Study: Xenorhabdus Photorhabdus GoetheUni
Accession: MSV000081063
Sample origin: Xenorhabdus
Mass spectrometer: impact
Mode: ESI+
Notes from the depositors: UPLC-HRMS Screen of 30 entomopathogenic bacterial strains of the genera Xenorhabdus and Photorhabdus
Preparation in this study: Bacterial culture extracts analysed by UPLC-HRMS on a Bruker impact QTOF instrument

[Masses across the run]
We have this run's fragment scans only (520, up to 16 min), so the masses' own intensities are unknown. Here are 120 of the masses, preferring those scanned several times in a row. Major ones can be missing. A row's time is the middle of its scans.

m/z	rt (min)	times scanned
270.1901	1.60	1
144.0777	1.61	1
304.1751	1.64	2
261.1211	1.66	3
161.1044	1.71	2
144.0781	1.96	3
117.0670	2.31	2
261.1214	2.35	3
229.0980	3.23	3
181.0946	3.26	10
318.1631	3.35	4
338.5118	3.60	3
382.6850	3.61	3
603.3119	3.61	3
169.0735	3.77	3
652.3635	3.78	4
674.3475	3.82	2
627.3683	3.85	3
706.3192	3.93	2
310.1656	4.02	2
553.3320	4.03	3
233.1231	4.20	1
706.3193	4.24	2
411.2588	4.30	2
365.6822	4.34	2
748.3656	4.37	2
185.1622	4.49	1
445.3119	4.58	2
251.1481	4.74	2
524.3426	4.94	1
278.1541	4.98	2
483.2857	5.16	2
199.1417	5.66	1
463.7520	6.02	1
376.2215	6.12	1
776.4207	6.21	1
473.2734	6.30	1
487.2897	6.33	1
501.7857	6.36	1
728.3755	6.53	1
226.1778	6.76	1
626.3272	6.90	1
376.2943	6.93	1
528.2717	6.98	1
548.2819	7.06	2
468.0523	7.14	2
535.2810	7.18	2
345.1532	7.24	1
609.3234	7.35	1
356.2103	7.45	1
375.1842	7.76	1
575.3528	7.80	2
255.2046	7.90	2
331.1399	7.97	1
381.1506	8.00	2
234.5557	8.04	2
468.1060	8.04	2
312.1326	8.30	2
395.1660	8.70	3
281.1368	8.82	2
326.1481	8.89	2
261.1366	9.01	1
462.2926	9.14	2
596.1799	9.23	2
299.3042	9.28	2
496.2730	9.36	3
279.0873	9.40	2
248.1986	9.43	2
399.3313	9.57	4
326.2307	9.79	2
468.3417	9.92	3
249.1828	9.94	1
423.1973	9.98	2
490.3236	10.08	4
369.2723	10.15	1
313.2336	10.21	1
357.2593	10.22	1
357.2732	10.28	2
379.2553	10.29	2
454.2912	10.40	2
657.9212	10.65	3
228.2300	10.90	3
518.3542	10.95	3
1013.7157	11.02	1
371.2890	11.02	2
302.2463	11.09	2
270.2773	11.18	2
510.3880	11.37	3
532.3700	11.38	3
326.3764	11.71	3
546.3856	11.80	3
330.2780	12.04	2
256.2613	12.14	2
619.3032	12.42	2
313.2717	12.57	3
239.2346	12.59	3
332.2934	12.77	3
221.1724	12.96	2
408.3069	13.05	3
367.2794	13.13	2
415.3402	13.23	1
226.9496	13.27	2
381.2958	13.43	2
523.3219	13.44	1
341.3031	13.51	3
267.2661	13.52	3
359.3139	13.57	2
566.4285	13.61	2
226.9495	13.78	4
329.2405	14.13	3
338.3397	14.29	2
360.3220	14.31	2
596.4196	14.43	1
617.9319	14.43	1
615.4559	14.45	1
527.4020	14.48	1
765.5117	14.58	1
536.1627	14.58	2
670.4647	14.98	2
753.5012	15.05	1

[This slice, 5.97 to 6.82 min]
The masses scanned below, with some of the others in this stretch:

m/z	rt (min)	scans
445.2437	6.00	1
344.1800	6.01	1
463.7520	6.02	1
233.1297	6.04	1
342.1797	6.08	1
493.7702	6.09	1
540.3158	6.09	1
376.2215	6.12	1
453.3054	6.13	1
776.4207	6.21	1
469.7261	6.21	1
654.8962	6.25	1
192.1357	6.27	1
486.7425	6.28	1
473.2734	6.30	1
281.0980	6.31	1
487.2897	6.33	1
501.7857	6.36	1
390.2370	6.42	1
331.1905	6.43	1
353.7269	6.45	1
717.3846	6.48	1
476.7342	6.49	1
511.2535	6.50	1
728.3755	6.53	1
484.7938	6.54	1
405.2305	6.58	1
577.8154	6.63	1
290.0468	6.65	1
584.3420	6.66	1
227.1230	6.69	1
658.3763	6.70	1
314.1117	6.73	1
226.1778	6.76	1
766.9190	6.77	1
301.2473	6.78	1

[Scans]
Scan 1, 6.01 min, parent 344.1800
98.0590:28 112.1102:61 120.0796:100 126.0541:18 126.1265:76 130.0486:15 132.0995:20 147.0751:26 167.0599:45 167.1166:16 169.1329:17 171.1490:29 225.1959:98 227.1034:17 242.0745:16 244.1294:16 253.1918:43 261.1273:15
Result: Best ion formula, uncertain: C15H26N3O6+. This spectrum alone may not be enough to confirm it.

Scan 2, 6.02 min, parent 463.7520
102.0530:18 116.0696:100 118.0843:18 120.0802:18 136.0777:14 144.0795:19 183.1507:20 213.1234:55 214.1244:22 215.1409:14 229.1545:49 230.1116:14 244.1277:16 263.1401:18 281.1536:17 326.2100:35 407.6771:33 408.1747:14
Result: Small ions: 144.0795 C10H10N+, 120.0802 C8H10N+, 118.0843 C5H12NO2+, 116.0696 C5H10NO2+. Formula: undetermined. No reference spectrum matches.

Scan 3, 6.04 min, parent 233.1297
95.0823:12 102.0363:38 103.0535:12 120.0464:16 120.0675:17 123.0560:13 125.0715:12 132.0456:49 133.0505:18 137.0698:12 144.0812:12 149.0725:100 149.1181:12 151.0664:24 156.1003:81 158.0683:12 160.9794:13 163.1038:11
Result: Best ion formula, uncertain: C10H21N2O2S+. This spectrum alone may not be enough to confirm it.

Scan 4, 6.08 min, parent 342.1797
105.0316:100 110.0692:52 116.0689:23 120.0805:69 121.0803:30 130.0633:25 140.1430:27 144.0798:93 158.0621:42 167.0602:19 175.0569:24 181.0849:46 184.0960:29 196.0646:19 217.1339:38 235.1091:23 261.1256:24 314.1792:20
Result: Small ions: 144.0798 C10H10N+, 140.1430 C9H18N+, 130.0633 C9H8N+, 120.0805 C8H10N+, 116.0689 C5H10NO2+. Formula: undetermined. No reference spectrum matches.

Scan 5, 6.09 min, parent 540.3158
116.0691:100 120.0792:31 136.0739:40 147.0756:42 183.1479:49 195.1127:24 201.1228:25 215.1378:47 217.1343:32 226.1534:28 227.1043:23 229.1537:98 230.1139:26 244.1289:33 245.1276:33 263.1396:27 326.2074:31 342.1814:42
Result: Small ions: 120.0792 C8H10N+, 116.0691 C5H10NO2+. Formula: undetermined. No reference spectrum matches.

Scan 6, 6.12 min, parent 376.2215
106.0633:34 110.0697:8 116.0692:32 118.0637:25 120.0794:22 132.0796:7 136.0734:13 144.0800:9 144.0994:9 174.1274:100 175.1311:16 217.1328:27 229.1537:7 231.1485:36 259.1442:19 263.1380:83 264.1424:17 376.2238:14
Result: Small ions: 144.0800 C10H10N+, 120.0794 C8H10N+, 118.0637 C8H8N+, 116.0692 C5H10NO2+, 106.0633 C7H8N+. Formula: undetermined. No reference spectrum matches.

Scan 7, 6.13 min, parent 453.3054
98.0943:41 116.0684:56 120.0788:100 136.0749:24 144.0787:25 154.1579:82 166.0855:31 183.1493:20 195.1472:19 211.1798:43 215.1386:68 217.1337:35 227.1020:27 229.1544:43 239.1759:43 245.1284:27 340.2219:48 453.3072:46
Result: Small ions: 166.0855 C9H12NO2+, 154.1579 C10H20N+, 144.0787 C10H10N+, 136.0749 C8H10NO+. Formula: undetermined. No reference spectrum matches.

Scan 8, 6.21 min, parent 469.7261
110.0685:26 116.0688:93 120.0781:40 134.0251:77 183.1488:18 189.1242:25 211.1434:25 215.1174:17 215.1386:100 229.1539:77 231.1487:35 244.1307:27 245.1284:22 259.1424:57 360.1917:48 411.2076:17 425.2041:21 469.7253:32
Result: Small ions: 116.0688 C5H10NO2+. Formula: undetermined. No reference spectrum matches.

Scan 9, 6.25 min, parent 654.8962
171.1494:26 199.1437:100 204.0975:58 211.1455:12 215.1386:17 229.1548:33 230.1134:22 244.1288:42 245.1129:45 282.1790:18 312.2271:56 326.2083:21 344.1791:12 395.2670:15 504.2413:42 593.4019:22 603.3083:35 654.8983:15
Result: Formula: undetermined. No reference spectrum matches.

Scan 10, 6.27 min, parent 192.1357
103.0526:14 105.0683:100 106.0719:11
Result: The ion is C12H18NO+.

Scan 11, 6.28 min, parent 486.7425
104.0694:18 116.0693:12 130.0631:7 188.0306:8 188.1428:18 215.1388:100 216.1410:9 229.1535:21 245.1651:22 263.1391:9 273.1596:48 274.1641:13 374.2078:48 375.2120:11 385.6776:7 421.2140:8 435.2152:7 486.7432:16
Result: Small ions: 130.0631 C9H8N+, 116.0693 C5H10NO2+, 104.0694 C4H10NO2+. Formula: undetermined. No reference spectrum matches.

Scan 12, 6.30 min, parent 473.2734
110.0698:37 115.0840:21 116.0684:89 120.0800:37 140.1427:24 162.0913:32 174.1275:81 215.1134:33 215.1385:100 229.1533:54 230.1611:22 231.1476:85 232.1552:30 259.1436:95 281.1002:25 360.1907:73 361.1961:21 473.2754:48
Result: Best ion formula, uncertain: C25H37N4O5+. This scan alone may not settle the call.

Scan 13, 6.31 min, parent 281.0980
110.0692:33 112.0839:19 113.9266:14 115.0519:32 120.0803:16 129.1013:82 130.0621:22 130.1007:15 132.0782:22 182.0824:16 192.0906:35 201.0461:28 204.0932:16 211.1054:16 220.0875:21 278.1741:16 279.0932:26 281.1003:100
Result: Formula: undetermined. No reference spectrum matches.

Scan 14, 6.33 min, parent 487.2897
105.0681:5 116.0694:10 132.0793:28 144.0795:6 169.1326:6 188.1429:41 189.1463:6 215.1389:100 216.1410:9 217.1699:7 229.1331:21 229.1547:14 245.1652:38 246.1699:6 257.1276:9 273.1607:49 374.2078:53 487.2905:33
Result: Ion C26H39N4O5+, likely [M+H]+ of C26H38N4O5; structure open.

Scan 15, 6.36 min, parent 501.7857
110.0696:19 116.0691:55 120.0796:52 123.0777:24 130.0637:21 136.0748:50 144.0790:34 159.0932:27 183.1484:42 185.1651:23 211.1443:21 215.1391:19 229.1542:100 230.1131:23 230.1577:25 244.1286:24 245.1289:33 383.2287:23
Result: Small ions: 144.0790 C10H10N+, 136.0748 C8H10NO+, 130.0637 C9H8N+, 120.0796 C8H10N+, 116.0691 C5H10NO2+. Formula: undetermined. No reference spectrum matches.

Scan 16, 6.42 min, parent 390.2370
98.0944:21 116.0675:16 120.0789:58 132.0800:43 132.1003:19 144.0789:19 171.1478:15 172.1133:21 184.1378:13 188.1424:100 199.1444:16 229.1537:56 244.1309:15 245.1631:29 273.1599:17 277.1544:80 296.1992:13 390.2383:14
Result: Best ion formula, uncertain: C21H32N3O4+. This scan alone may not settle the call.

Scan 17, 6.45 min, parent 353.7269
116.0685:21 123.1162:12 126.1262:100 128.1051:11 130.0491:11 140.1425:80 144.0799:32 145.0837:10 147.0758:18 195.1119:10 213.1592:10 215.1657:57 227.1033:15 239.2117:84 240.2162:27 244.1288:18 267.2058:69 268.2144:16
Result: Small ions: 144.0799 C10H10N+, 140.1425 C9H18N+, 130.0491 C5H8NO3+, 126.1262 C8H16N+, 123.1162 C9H15+. Formula: undetermined. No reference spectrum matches.

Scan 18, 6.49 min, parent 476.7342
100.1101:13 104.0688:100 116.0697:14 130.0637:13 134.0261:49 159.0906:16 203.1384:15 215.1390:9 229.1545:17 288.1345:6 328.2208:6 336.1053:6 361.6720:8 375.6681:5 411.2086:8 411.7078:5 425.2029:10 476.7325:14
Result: Small ions: 159.0906 C10H11N2+, 130.0637 C9H8N+, 116.0697 C5H10NO2+, 104.0688 C4H10NO2+. Formula: undetermined. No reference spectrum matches.

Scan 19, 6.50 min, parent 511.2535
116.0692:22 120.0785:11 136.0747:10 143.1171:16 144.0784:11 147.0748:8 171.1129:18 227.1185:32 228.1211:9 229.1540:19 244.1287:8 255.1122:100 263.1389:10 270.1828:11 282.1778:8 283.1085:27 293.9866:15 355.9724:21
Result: Best ion formula, uncertain: C27H35N4O6+. This scan alone may not settle the call.

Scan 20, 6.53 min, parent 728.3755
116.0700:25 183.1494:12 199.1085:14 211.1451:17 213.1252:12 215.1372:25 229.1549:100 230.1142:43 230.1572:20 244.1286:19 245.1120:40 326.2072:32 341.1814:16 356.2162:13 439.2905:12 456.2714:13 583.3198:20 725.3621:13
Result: Small ions: 116.0700 C5H10NO2+. Formula: undetermined. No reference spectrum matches.

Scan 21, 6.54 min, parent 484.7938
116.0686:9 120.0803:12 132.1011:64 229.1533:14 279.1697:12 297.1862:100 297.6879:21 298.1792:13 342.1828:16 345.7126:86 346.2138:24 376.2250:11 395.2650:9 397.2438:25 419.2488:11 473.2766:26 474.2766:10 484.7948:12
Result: Small ions: 132.1011 C6H14NO2+, 120.0803 C8H10N+, 116.0686 C5H10NO2+. Formula: undetermined. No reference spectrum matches.

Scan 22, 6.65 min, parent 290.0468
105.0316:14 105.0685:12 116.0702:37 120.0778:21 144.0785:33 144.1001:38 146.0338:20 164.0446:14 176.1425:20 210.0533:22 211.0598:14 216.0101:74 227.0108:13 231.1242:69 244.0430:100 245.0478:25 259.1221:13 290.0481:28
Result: The ion is C14H12NO4S+. This scan alone may not settle the call.

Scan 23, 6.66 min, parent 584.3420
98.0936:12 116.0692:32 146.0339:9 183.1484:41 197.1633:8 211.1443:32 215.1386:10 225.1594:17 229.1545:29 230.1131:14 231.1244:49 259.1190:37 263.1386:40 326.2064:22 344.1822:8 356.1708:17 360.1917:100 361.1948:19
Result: Ion C31H46N5O6+, likely [M+H]+ of C31H45N5O6; structure open. Class: Polypeptides. This scan alone may not settle the call.

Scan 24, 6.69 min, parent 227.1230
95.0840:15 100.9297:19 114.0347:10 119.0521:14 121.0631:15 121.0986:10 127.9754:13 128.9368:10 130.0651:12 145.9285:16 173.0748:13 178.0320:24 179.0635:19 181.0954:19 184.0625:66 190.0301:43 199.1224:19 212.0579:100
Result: Formula: undetermined. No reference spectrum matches.

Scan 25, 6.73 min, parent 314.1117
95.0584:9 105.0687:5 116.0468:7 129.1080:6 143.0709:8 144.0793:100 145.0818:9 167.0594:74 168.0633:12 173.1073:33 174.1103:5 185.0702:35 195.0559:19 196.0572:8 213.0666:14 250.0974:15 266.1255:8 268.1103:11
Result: Precursor loses C5H7NO3 to 185.0702. Small ions: 144.0793 C10H10N+. Formula: undetermined. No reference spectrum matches.

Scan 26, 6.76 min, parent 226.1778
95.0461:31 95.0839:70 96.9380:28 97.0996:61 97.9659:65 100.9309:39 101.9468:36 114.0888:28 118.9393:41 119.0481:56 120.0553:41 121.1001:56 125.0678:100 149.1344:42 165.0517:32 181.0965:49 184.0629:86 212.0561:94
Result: Best ion formula, uncertain: C13H24NO2+. This scan alone may not settle the call. Much of the strong signal is not assigned to this ion.

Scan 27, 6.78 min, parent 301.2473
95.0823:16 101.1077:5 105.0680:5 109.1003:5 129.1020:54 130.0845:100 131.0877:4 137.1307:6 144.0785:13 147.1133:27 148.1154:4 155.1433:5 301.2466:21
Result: Best ion formula, uncertain: C16H33N2O3+. This scan alone may not settle the call.
Structure candidates for C16H32N2O3 [M+H]+, most likely first:
  C10:0 N-Acyl Lysine, CCCCCCCCCC(=O)NCCCCC(N)C(=O)O (6%)
  Lys-C10:0, CCCCCCCCCC(=O)NC(CCCCN)C(=O)O (6%)
  none of these (88%)

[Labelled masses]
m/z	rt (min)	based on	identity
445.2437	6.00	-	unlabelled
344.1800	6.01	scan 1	tentatively C15H26N3O6+
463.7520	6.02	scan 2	unlabelled
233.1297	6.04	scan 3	tentatively C10H21N2O2S+
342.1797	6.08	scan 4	unlabelled
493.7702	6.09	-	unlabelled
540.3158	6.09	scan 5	unlabelled
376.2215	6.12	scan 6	unlabelled
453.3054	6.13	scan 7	unlabelled
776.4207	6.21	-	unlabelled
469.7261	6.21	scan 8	unlabelled
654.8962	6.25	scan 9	unlabelled
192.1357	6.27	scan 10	C12H18NO+
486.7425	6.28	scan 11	unlabelled
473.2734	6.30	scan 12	tentatively C25H37N4O5+
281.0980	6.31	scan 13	unlabelled
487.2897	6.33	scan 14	probably C26H38N4O5 [M+H]+
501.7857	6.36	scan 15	unlabelled
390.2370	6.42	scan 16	tentatively C21H32N3O4+
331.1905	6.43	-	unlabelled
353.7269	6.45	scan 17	unlabelled
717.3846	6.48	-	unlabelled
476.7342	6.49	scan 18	unlabelled
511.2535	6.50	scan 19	tentatively C27H35N4O6+
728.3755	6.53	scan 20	unlabelled
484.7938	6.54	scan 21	unlabelled
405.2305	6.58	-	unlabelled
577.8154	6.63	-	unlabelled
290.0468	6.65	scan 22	probably C14H12NO4S+
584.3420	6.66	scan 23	probably C31H45N5O6 [M+H]+
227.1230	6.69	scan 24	unlabelled
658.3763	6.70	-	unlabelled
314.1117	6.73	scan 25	unlabelled
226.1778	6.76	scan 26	tentatively C13H24NO2+ (the spectrum may be mixed)
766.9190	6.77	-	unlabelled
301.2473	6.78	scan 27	tentatively C16H33N2O3+